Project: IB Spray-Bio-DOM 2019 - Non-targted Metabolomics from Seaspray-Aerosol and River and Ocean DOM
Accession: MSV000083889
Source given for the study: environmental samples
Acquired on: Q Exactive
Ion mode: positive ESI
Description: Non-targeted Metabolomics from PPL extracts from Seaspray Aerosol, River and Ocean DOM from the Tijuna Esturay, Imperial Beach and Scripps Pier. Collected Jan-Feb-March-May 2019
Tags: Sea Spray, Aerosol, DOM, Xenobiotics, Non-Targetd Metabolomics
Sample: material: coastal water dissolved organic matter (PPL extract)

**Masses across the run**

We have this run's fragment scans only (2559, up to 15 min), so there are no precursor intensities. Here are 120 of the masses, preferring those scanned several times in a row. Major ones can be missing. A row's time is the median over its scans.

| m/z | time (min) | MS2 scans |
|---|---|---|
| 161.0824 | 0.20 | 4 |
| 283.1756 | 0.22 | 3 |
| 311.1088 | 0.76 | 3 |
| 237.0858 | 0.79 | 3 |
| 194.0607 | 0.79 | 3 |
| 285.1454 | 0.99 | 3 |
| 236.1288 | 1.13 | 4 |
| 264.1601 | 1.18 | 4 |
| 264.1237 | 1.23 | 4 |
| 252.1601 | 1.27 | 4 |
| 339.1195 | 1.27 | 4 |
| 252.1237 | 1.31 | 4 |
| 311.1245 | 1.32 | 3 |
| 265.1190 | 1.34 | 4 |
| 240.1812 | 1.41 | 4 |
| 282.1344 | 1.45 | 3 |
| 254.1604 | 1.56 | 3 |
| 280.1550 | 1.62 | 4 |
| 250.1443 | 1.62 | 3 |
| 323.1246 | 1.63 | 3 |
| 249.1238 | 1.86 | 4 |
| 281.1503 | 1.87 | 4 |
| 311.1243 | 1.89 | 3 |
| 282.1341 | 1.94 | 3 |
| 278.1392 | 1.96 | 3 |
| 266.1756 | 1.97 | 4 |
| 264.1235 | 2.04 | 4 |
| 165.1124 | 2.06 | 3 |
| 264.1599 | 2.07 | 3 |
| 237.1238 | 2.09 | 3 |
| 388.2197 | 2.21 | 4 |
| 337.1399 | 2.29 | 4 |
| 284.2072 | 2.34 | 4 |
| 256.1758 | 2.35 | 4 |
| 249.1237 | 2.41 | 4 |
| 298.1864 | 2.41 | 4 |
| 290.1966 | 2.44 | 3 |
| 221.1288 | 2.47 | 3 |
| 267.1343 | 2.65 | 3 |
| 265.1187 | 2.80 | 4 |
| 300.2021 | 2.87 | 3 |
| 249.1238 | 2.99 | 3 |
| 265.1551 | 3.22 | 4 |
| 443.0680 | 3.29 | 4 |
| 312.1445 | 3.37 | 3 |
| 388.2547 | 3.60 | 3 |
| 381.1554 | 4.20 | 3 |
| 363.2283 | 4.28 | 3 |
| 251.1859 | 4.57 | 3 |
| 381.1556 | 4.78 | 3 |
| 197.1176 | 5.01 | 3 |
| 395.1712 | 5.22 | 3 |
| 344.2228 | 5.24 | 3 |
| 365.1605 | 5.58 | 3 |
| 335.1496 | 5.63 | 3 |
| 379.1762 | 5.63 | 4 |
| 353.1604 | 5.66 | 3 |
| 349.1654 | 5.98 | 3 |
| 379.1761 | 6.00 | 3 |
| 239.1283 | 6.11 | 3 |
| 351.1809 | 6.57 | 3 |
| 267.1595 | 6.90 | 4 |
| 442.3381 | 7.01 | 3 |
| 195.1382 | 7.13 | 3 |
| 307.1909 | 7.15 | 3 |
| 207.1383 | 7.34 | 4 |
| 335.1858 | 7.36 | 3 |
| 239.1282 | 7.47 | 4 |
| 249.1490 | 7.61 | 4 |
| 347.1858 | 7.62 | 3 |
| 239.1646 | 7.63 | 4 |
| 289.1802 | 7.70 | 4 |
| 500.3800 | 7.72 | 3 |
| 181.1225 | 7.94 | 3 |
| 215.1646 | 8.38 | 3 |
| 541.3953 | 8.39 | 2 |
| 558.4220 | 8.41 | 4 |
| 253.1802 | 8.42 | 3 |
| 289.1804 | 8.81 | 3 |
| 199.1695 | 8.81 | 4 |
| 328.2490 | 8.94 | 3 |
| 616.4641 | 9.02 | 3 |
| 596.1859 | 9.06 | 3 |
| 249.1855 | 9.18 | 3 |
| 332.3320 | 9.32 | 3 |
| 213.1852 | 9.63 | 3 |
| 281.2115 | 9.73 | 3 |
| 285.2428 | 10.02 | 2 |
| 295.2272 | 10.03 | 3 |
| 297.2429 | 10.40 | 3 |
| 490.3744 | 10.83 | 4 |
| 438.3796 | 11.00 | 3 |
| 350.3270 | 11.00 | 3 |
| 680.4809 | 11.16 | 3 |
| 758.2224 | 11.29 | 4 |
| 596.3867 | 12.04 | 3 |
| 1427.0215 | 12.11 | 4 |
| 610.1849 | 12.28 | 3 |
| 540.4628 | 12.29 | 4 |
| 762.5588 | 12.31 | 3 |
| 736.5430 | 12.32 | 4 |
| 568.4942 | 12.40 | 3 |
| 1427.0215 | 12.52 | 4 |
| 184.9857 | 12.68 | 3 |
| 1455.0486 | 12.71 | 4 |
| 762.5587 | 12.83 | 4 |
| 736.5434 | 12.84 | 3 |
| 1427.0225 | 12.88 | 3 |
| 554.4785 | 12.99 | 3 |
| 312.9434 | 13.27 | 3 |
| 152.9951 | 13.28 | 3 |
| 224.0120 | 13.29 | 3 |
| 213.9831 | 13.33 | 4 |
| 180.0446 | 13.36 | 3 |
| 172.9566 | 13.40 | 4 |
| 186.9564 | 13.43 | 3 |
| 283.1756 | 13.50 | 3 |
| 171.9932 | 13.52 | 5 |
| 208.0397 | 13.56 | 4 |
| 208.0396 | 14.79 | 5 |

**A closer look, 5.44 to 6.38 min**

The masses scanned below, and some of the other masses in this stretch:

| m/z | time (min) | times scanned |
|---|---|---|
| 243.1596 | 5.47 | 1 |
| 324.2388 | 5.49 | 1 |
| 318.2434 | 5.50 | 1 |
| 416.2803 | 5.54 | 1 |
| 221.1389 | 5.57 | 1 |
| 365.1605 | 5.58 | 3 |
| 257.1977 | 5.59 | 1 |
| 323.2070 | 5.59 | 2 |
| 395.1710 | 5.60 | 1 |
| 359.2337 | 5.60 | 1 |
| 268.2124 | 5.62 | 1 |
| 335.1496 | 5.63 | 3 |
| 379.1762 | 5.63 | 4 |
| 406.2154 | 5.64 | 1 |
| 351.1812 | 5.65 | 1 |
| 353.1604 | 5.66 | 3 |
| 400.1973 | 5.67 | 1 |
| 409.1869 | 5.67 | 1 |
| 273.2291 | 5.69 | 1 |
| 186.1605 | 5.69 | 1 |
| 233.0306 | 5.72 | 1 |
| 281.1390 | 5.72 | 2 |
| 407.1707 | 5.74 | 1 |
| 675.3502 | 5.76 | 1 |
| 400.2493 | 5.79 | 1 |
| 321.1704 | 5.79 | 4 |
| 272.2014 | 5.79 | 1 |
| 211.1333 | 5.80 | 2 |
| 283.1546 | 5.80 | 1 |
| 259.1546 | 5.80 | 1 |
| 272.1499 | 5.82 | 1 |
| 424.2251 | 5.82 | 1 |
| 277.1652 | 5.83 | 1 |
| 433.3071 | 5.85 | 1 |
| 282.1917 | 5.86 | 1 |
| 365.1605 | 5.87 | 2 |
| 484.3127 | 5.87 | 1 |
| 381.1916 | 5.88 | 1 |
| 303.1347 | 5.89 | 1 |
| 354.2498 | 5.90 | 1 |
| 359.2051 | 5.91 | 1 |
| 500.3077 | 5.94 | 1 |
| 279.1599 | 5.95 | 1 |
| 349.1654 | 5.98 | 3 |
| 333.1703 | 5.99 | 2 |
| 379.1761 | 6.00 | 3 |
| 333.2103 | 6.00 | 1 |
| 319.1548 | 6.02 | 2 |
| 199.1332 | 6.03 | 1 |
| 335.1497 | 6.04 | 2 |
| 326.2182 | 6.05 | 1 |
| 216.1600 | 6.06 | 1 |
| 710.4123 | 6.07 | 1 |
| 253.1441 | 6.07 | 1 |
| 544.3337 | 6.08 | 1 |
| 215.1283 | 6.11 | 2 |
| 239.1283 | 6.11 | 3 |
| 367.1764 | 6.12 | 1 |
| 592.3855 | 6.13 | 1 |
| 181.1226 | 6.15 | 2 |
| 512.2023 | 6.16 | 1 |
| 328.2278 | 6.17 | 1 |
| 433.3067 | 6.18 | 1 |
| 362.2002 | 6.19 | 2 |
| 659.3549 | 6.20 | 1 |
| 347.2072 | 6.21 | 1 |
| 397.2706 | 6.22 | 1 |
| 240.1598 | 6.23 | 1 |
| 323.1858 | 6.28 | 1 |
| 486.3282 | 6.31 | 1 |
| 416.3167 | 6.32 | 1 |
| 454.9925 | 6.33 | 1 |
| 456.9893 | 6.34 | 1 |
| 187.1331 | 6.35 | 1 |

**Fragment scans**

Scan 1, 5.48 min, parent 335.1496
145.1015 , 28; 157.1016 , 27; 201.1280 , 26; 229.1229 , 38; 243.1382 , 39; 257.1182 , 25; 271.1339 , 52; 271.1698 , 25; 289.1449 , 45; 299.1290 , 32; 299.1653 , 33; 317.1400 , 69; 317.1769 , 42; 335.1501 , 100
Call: C18H23O6+; most likely C18H22O6 as [M+H]+. No structure assigned.
Fragment ions: 145.1015: C11H13+; 157.1016: C12H13+; 201.1280: C14H17O+; 229.1229: C15H17O2+; 243.1382: C16H19O2+ (C2H4O4 lost); 257.1182: C16H17O3+ (C2H6O3 lost); 271.1339: C17H19O3+ (CH2O2 + H2O lost); 289.1449: C17H21O4+ (CH2O2 lost); 299.1290: C18H19O4+ (2 H2O lost); 317.1400: C18H21O5+ (H2O lost); 335.1501: precursor

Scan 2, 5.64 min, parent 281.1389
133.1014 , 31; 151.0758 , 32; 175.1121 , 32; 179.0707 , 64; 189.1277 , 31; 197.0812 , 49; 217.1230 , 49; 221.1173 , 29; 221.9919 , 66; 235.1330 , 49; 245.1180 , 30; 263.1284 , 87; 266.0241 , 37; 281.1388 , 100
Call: Neutral losses: H2O to 263.1284, 2 H2O to 245.1180, CH2O2 to 235.1330, CH2O2 + H2O to 217.1230. By mass alone: 151.0758 C9H11O2+, 133.1014 C10H13+.

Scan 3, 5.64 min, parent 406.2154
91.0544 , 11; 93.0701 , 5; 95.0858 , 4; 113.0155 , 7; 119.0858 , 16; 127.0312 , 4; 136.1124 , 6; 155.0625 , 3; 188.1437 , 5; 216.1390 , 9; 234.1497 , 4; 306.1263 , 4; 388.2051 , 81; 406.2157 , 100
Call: C23H33ClNO3+; most likely C23H32ClNO3 as [M+H]+. No structure assigned.
Fragment ions: 91.0544: C7H7+; 93.0701: C7H9+; 95.0858: C7H11+; 113.0155: C6H6Cl+; 119.0858: C9H11+; 127.0312: C7H8Cl+; 136.1124: C9H14N+; 188.1437: C13H18N+; 216.1390: C14H18NO+; 234.1497: C14H20NO2+; 306.1263: C17H21ClNO2+; 388.2051: C23H31ClNO2+ (H2O lost); 406.2157: precursor
Candidates for C23H32ClNO3 [M+H]+, with the chance of each: halichlorine, CC1C=CC(O)C=C(Cl)CCOC(=O)C2=CCC3CCCC4(CCCC14)N3C2 (0.19); something else (0.81)

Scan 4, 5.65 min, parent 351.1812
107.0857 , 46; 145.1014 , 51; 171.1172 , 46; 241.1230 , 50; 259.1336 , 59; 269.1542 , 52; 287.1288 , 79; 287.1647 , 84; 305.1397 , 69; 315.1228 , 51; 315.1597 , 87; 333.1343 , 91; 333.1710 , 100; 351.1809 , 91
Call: C19H27O6+; most likely C19H26O6 as [M+H]+. No structure assigned.
Fragment ions: 107.0857: C8H11+; 145.1014: C11H13+; 171.1172: C13H15+; 241.1230: C16H17O2+; 259.1336: C16H19O3+ (C3H8O3 lost); 269.1542: C18H21O2+; 287.1288: C17H19O4+; 287.1647: C18H23O3+ (CH2O2 + H2O lost); 305.1397: C17H21O5+ (C2H6O lost); 315.1597: C19H23O4+ (2 H2O lost); 333.1710: C19H25O5+ (H2O lost); 351.1809: precursor

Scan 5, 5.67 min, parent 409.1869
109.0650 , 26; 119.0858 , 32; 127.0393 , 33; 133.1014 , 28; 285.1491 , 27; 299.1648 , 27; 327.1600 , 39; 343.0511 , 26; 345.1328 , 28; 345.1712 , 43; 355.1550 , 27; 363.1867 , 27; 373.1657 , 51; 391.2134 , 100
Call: C21H29O8+; most likely C21H28O8 as [M+H]+. No structure assigned. Likely class: Prenol lipids. This scan alone may not settle the call.
Fragment ions: 109.0650: C7H9O+; 119.0858: C9H11+; 127.0393: C6H7O3+; 133.1014: C10H13+; 285.1491: C18H21O3+; 299.1648: C19H23O3+; 327.1600: C20H23O4+; 345.1328: C19H21O6+; 345.1712: C20H25O5+ (CH2O2 + H2O lost); 355.1550: C21H23O5+ (3 H2O lost); 373.1657: C21H25O6+ (2 H2O lost)

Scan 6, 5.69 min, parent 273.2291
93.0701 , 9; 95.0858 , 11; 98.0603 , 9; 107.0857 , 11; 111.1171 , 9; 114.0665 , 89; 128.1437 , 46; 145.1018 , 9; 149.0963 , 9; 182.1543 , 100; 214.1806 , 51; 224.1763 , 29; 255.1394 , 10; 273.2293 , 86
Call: C13H29N4O2+; most likely C13H28N4O2 as [M+H]+. No structure assigned.
Fragment ions: 93.0701: C7H9+; 95.0858: C7H11+; 98.0603: C5H8NO+; 107.0857: C8H11+; 111.1171: C8H15+; 114.0665: C4H8N3O+; 128.1437: C8H18N+; 145.1018: C11H13+; 149.0963: C10H13O+; 182.1543: C11H20NO+ (C2H9N3O lost); 214.1806: C12H24NO2+ (CH5N3 lost); 224.1763: C12H22N3O+; 273.2293: precursor

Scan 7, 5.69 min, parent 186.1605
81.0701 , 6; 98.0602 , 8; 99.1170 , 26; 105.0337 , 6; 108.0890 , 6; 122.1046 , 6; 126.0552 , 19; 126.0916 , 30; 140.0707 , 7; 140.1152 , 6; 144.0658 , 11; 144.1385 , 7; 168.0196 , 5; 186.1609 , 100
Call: By mass alone: 144.1385 C8H18NO+, 126.0916 C7H12NO+, 99.1170 C7H15+, 98.0602 C5H8NO+, 81.0701 C6H9+.

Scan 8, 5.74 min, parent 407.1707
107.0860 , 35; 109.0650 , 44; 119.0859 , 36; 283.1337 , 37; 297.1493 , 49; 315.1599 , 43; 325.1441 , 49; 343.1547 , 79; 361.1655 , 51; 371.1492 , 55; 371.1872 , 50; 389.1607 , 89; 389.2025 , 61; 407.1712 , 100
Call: C21H27O8+; most likely C21H26O8 as [M+H]+. No structure assigned.
Fragment ions: 107.0860: C8H11+; 109.0650: C7H9O+; 119.0859: C9H11+; 283.1337: C18H19O3+; 297.1493: C19H21O3+; 315.1599: C19H23O4+ (C2H4O4 lost); 325.1441: C20H21O4+; 343.1547: C20H23O5+ (CH2O2 + H2O lost); 361.1655: C20H25O6+ (CH2O2 lost); 371.1492: C21H23O6+ (2 H2O lost); 389.1607: C21H25O7+ (H2O lost); 407.1712: precursor

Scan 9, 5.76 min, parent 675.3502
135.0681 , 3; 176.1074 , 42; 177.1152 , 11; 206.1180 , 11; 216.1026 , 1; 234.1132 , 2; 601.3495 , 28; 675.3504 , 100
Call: Neutral losses: C2H2O3 to 601.3495. Candidate ion formulas, none certain: C35H51N2O11+ 0.25.

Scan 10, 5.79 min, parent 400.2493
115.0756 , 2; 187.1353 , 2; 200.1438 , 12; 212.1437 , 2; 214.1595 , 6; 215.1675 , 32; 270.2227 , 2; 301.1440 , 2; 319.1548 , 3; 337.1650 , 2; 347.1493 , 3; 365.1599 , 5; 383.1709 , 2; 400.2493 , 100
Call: Best ion formula, uncertain: C24H34NO4+.
Fragment ions: 115.0756: C6H11O2+; 200.1438: C14H18N+; 212.1437: C15H18N+; 214.1595: C15H20N+; 215.1675: C15H21N+•; 270.2227: C19H28N+; 301.1440: C18H21O4+ (C6H13N lost); 400.2493: precursor

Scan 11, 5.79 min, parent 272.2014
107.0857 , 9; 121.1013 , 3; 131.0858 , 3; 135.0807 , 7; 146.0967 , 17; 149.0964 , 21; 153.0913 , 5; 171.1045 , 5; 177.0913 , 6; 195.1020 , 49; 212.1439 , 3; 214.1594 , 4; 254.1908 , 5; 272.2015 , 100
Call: C18H26NO+; most likely C18H25NO as [M+H]+. No structure assigned.

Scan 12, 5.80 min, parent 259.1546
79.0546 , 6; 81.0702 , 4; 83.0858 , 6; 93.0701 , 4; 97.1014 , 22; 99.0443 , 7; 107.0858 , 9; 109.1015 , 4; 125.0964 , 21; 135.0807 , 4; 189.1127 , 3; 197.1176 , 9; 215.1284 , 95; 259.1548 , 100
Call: [M+H]+ of C13H22O5; a weak lead is 1,4,7-trioxacyclohexadecane-8,16-dione, O=C1CCCCCCCC(=O)OCCOCCO1 or something close to it.
Fragment ions: 79.0546: C6H7+; 81.0702: C6H9+; 83.0858: C6H11+; 97.1014: C7H13+; 99.0443: C5H7O2+; 107.0858: C8H11+; 109.1015: C8H13+; 125.0964: C8H13O+; 135.0807: C9H11O+; 197.1176: C11H17O3+ (C2H6O2 lost); 215.1284: C11H19O4+ (C2H4O lost); 259.1548: precursor
Candidates, with the chance of each: 1,4,7-trioxacyclohexadecane-8,16-dione, O=C1CCCCCCCC(=O)OCCOCCO1 as [M+H]+ (0.39); 9-[2-(2-hydroxyethoxy)ethoxy]-9-oxononanoic acid, O=C(O)CCCCCCCC(=O)OCCOCCO as [M+H-H2O]+ (0.05); bis(2-hydroxyethyl) nonanedioate, O=C(CCCCCCCC(=O)OCCO)OCCO as [M+H-H2O]+ (0.04); something else (0.52)

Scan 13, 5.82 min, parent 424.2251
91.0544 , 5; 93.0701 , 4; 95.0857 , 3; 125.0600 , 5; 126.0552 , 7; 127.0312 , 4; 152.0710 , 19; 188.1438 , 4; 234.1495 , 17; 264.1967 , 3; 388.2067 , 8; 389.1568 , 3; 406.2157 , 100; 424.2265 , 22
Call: C23H35ClNO4+; most likely C23H34ClNO4 as [M+H]+. No structure assigned.
Fragment ions: 91.0544: C7H7+; 125.0600: C7H9O2+; 126.0552: C6H8NO2+; 152.0710: C8H10NO2+; 234.1495: C14H20NO2+; 406.2157: C23H33ClNO3+ (H2O lost); 424.2265: precursor

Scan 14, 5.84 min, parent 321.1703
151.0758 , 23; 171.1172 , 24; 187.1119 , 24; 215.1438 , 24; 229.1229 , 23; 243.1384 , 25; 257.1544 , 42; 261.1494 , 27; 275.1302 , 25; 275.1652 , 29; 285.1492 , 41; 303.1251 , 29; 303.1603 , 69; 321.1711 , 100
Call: C18H25O5+; most likely C18H24O5 as [M+H]+. No structure assigned.
Fragment ions: 151.0758: C9H11O2+; 171.1172: C13H15+; 187.1119: C13H15O+; 215.1438: C15H19O+; 229.1229: C15H17O2+ (C3H8O3 lost); 243.1384: C16H19O2+ (C2H6O3 lost); 257.1544: C17H21O2+ (CH2O2 + H2O lost); 261.1494: C16H21O3+ (C2H4O2 lost); 275.1652: C17H23O3+ (CH2O2 lost); 285.1492: C18H21O3+ (2 H2O lost); 303.1603: C18H23O4+ (H2O lost); 321.1711: precursor

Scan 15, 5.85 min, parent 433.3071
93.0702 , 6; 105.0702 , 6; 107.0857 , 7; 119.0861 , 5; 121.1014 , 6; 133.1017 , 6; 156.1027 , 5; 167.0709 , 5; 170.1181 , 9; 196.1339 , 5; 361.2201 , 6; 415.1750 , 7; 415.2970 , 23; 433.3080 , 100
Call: Best ion formula, uncertain: C25H41N2O4+.
Fragment ions: 93.0702: C7H9+; 105.0702: C8H9+; 107.0857: C8H11+; 119.0861: C9H11+; 121.1014: C9H13+; 133.1017: C10H13+; 156.1027: C8H14NO2+; 167.0709: C9H11O3+; 170.1181: C9H16NO2+; 196.1339: C11H18NO2+; 415.2970: C25H39N2O3+ (H2O lost); 433.3080: precursor

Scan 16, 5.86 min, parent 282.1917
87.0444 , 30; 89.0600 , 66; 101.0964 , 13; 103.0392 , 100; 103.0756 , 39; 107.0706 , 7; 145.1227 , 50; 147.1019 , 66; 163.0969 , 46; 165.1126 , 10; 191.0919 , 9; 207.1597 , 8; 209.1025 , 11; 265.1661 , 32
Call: [M+NH4]+ of C12H24O6; best candidate, uncertain: 2-[2-[2-(2-butoxyethoxy)ethoxy]ethoxy]acetic acid, CCCCOCCOCCOCCOCC(=O)O. Likely class: Carboxylic acids and derivatives.
Fragment ions: 87.0444: C4H7O2+; 89.0600: C4H9O2+; 101.0964: C6H13O+; 103.0392: C4H7O3+; 103.0756: C5H11O2+; 107.0706: C4H11O3+; 145.1227: C8H17O2+; 147.1019: C7H15O3+; 163.0969: C7H15O4+; 165.1126: C7H17O4+; 207.1597: C10H23O4+ (C2H5NO2 lost); 209.1025: C8H17O6+ (C4H11N lost)
Candidates for C12H24O6 [M+NH4]+, with the chance of each: 2-[2-[2-(2-butoxyethoxy)ethoxy]ethoxy]acetic acid, CCCCOCCOCCOCCOCC(=O)O (0.52); something else (0.48)

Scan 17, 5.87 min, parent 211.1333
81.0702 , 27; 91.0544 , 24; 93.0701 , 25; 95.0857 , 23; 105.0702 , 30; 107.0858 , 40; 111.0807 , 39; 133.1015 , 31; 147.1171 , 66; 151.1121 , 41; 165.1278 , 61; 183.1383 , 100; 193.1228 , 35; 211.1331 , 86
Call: Ion formula C12H19O3+; adduct and structure open.
Fragment ions: 81.0702: C6H9+; 91.0544: C7H7+; 93.0701: C7H9+; 95.0857: C7H11+; 105.0702: C8H9+; 107.0858: C8H11+; 111.0807: C7H11O+; 133.1015: C10H13+ (C2H6O3 lost); 147.1171: C11H15+ (CH2O2 + H2O lost); 151.1121: C10H15O+ (C2H4O2 lost); 165.1278: C11H17O+ (CH2O2 lost); 183.1383: C11H19O2+ (CO lost); 193.1228: C12H17O2+ (H2O lost); 211.1331: precursor

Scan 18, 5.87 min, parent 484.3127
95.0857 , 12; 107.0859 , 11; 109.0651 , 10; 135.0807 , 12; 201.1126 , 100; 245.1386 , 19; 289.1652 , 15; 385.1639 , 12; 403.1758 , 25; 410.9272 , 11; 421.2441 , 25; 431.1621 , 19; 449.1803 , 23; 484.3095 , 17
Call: C22H46NO10+; most likely C22H42O10 as [M+NH4]+. No structure assigned.
Fragment ions: 95.0857: C7H11+; 107.0859: C8H11+; 109.0651: C7H9O+; 135.0807: C9H11O+; 201.1126: C10H17O4+; 245.1386: C12H21O5+; 421.2441: C20H37O9+; 484.3095: precursor

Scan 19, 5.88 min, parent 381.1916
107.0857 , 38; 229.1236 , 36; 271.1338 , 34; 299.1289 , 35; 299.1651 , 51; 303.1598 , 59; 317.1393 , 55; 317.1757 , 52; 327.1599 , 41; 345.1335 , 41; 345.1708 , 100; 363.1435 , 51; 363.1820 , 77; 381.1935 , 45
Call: C20H29O7+; most likely C20H28O7 as [M+H]+. No structure assigned.
Fragment ions: 107.0857: C8H11+; 229.1236: C15H17O2+; 271.1338: C17H19O3+; 299.1289: C18H19O4+; 299.1651: C19H23O3+; 303.1598: C18H23O4+ (C2H6O3 lost); 317.1393: C18H21O5+; 317.1757: C19H25O4+ (CH2O2 + H2O lost); 327.1599: C20H23O4+ (3 H2O lost); 345.1708: C20H25O5+ (2 H2O lost); 363.1820: C20H27O6+ (H2O lost); 381.1935: precursor

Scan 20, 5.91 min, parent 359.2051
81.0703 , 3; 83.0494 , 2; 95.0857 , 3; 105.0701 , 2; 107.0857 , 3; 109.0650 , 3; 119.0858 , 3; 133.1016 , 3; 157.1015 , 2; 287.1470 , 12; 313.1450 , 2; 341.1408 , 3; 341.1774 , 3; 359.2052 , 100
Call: C16H32NaO7+; most likely C16H32O7 as [M+Na]+. No structure assigned. This ion alone may not settle the call.
Fragment ions: 81.0703: C6H9+; 83.0494: C5H7O+; 95.0857: C7H11+; 105.0701: C8H9+; 107.0857: C8H11+; 109.0650: C7H9O+; 119.0858: C9H11+; 133.1016: C10H13+; 157.1015: C12H13+; 287.1470: C12H24NaO6+ (C4H8O lost); 359.2052: precursor

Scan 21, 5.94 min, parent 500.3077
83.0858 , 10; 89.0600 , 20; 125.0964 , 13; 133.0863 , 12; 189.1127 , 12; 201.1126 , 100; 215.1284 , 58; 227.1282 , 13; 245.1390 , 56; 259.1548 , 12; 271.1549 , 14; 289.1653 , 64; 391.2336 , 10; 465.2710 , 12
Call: C22H46NO11+; most likely C22H42O11 as [M+NH4]+. No structure assigned.
Fragment ions: 83.0858: C6H11+; 89.0600: C4H9O2+; 125.0964: C8H13O+; 133.0863: C6H13O3+; 189.1127: C9H17O4+; 201.1126: C10H17O4+; 215.1284: C11H19O4+; 227.1282: C12H19O4+; 245.1390: C12H21O5+; 259.1548: C13H23O5+; 271.1549: C14H23O5+; 391.2336: C19H35O8+; 465.2710: C22H41O10+ (H2O + NH3 lost)

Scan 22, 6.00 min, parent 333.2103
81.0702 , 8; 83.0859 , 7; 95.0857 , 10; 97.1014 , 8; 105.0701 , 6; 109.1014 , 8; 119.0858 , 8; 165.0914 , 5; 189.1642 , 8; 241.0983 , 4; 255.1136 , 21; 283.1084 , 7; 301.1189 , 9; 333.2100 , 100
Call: By mass alone: 119.0858 C9H11+, 109.1014 C8H13+, 105.0701 C8H9+, 97.1014 C7H13+, 95.0857 C7H11+, 83.0859 C6H11+, 81.0702 C6H9+.

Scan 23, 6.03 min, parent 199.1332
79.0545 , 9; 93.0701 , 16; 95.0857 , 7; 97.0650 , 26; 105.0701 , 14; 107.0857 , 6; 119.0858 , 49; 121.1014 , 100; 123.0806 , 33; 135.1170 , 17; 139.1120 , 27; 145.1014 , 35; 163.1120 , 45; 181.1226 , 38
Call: Ion formula C11H19O3+; adduct and structure open.
Fragment ions: 79.0545: C6H7+; 93.0701: C7H9+; 95.0857: C7H11+; 97.0650: C6H9O+; 105.0701: C8H9+; 107.0857: C8H11+ (C3H8O3 lost); 119.0858: C9H11+; 121.1014: C9H13+ (C2H6O3 lost); 123.0806: C8H11O+ (C3H8O2 lost); 135.1170: C10H15+ (CH2O2 + H2O lost); 139.1120: C9H15O+ (C2H4O2 lost); 145.1014: C11H13+ (3 H2O lost); 163.1120: C11H15O+ (2 H2O lost); 181.1226: C11H17O2+ (H2O lost)

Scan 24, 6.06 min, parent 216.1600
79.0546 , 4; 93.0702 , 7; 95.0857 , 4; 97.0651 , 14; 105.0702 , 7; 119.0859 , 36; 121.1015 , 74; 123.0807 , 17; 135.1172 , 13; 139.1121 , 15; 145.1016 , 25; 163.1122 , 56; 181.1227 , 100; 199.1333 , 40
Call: C11H22NO3+; most likely C11H18O3 as [M+NH4]+. No structure assigned.
Fragment ions: 79.0546: C6H7+; 93.0702: C7H9+; 95.0857: C7H11+; 97.0651: C6H9O+; 105.0702: C8H9+; 119.0859: C9H11+; 121.1015: C9H13+; 123.0807: C8H11O+; 135.1172: C10H15+; 139.1121: C9H15O+ (C2H7NO2 lost); 145.1016: C11H13+; 163.1122: C11H15O+ (2 H2O + NH3 lost); 181.1227: C11H17O2+ (H2O + NH3 lost); 199.1333: C11H19O3+ (NH3 lost)
Candidates for C11H18O3 [M+NH4]+, with the chance of each: 5-(6-oxoheptyl)oxolan-2-one, CC(=O)CCCCCC1CCC(=O)O1 (0.30); undecane-2,5,10-trione, CC(=O)CCCCC(=O)CCC(C)=O (0.12); CC(=O)CCCCC1OC(=O)CC1C (in silico) (0.04); something else (0.54)

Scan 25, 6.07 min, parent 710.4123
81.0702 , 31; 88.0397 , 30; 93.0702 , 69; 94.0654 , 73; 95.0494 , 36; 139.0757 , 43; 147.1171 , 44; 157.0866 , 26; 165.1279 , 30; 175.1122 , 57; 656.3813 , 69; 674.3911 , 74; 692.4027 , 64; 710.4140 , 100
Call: Ion formula C37H60NO12+; adduct and structure open.
Fragment ions: 81.0702: C6H9+; 88.0397: C3H6NO2+; 93.0702: C7H9+; 94.0654: C6H8N+; 95.0494: C6H7O+; 139.0757: C8H11O2+; 147.1171: C11H15+; 157.0866: C8H13O3+; 165.1279: C11H17O+; 175.1122: C12H15O+; 656.3813: C37H54NO9+ (3 H2O lost); 674.3911: C37H56NO10+ (2 H2O lost); 692.4027: C37H58NO11+ (H2O lost); 710.4140: precursor

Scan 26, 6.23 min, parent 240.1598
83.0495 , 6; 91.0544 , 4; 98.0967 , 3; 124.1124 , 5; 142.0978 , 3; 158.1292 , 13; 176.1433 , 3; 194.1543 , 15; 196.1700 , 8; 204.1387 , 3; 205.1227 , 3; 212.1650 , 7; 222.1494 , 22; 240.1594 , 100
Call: Ion formula C13H22NO3+; adduct and structure open.
Fragment ions: 83.0495: C5H7O+; 91.0544: C7H7+; 98.0967: C6H12N+; 124.1124: C8H14N+; 176.1433: C12H18N+ (CH2O2 + H2O lost); 194.1543: C12H20NO+ (CH2O2 lost); 196.1700: C12H22NO+ (CO2 lost); 204.1387: C13H18NO+ (2 H2O lost); 205.1227: C13H17O2+ (H2O + NH3 lost); 212.1650: C12H22NO2+ (CO lost); 222.1494: C13H20NO2+ (H2O lost); 240.1594: precursor

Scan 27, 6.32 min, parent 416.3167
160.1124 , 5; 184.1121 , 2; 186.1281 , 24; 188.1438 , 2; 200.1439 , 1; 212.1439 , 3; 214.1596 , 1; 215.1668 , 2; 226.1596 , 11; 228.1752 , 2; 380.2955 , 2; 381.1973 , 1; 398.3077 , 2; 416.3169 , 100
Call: Ion formula C26H42NO3+; adduct and structure open.
Fragment ions: 160.1124: C11H14N+; 184.1121: C13H14N+; 186.1281: C13H16N+; 188.1438: C13H18N+; 200.1439: C14H18N+; 212.1439: C15H18N+; 214.1596: C15H20N+; 226.1596: C16H20N+; 228.1752: C16H22N+; 380.2955: C26H38NO+ (2 H2O lost); 416.3169: precursor

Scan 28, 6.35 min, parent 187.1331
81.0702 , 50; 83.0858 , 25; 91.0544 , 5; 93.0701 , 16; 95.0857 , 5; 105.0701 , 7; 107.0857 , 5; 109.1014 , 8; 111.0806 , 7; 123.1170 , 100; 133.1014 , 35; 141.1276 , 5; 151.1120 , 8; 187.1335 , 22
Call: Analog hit: 3-hydroxy-8-undecenoic acid | CCC=CCCCCC(O)CC(=O)O | [M+H]+ | delta -14.0157 | -CH2. (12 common, 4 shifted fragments) Ion C10H19O3+, neutral C10H18O3. The link is tentative.
Fragment ions: 81.0702: C6H9+; 83.0858: C6H11+; 91.0544: C7H7+; 93.0701: C7H9+; 95.0857: C7H11+ (C3H8O3 lost); 105.0701: C8H9+; 107.0857: C8H11+; 109.1014: C8H13+ (C2H6O3 lost); 123.1170: C9H15+ (CH2O2 + H2O lost); 133.1014: C10H13+ (3 H2O lost); 141.1276: C9H17O+ (CH2O2 lost); 151.1120: C10H15O+ (2 H2O lost); 187.1335: precursor

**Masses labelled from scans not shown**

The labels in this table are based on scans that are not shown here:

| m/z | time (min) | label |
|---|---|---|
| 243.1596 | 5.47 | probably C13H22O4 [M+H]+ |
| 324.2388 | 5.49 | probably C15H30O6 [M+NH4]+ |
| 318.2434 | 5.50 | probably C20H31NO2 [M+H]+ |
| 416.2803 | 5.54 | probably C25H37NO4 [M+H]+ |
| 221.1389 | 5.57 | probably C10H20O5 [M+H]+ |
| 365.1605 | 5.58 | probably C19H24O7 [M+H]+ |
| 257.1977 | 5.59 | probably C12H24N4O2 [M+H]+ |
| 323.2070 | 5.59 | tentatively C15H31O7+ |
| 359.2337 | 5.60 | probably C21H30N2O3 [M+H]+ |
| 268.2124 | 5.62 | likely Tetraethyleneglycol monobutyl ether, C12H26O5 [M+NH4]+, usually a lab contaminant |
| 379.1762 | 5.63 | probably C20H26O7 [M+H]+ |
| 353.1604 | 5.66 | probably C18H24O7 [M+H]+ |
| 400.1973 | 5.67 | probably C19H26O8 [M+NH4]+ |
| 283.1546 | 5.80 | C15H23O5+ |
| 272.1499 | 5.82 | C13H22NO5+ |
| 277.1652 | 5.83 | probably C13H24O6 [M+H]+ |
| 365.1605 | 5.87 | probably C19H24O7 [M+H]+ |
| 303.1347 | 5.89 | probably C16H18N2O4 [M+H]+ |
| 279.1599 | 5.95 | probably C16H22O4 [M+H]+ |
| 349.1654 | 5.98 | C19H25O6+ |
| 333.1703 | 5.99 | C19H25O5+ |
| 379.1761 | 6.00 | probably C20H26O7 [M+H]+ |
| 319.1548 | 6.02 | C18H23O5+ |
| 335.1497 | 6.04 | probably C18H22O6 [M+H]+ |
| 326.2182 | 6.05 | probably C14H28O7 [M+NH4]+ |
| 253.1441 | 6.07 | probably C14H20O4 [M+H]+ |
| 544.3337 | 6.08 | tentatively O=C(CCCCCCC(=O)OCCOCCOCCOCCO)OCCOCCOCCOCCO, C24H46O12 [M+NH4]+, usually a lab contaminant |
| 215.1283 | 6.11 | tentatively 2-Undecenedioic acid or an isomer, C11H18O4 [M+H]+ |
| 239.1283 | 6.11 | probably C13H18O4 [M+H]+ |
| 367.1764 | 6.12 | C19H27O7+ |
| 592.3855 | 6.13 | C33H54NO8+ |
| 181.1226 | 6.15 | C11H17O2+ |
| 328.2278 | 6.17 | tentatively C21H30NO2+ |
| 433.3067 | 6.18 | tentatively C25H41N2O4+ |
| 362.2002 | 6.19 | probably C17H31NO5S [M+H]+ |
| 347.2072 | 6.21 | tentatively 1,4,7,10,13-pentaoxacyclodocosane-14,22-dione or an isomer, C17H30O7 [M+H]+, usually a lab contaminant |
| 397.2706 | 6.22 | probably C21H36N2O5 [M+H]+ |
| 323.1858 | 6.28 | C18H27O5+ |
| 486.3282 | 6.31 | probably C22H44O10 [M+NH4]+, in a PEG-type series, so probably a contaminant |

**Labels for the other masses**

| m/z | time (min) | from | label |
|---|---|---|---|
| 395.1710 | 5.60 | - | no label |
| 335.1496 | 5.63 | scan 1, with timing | probably [M+H-H2O]+ of the molecule that gives 353.1604 (C18H24O7) |
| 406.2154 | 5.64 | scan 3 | probably C23H32ClNO3 [M+H]+ |
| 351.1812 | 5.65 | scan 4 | probably C19H26O6 [M+H]+ |
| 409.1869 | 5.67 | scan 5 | probably C21H28O8 [M+H]+ |
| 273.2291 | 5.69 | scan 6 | probably C13H28N4O2 [M+H]+ |
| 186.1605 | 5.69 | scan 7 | no label |
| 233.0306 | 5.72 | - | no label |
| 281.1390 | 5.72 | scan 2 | no label |
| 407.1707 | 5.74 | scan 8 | probably C21H26O8 [M+H]+ |
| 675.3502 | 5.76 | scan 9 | no label |
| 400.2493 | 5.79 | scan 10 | tentatively C24H34NO4+ |
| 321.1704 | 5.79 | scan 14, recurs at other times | probably C18H24O5 [M+H]+ (perhaps background, or a peak's tail) |
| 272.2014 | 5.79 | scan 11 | probably C18H25NO [M+H]+ |
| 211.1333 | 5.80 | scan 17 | C12H19O3+ |
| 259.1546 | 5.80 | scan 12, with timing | tentatively 1,4,7-trioxacyclohexadecane-8,16-dione or an isomer, C13H22O5 [M+H]+, usually a lab contaminant, though it may just be [M+H-H2O]+ of the molecule that gives 277.1652 (C13H24O6) |
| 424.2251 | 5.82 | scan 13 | probably C23H34ClNO4 [M+H]+ |
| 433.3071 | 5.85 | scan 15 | tentatively C25H41N2O4+ |
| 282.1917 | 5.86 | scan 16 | tentatively 2-[2-[2-(2-butoxyethoxy)ethoxy]ethoxy]acetic acid, C12H24O6 [M+NH4]+, usually a lab contaminant |
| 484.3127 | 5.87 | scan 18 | probably C22H42O10 [M+NH4]+ |
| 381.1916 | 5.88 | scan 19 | probably C20H28O7 [M+H]+ |
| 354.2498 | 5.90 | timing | probably [M+NH4]+ of the molecule that gives 359.2051 (C16H32O7) |
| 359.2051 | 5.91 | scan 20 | probably C16H32O7 [M+Na]+ |
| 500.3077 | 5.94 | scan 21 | probably C22H42O11 [M+NH4]+, in a PEG-type series, so probably a contaminant |
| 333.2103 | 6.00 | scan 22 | no label |
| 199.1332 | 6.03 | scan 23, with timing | probably [M+H]+ of the molecule that gives 216.1600 (C11H18O3) |
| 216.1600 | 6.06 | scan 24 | probably C11H18O3 [M+NH4]+ |
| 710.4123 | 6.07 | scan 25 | C37H60NO12+ |
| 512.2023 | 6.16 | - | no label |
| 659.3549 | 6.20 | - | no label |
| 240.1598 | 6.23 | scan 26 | C13H22NO3+ |
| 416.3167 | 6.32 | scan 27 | C26H42NO3+ |
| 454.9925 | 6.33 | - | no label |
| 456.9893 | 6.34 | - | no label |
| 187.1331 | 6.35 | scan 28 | probably C10H18O3 [M+H]+ |

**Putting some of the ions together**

- At 5.66 min, 2 masses probably come from one molecule, C18H24O7: 353.1604 [M+H]+ and 335.1496 [M+H-H2O]+.
- At 5.91 min, 2 masses probably come from one molecule, C16H32O7: 359.2051 [M+Na]+ and 354.2498 [M+NH4]+.
- At 6.06 min, 2 masses probably come from one molecule, C11H18O3: 216.1600 [M+NH4]+ and 199.1332 [M+H]+.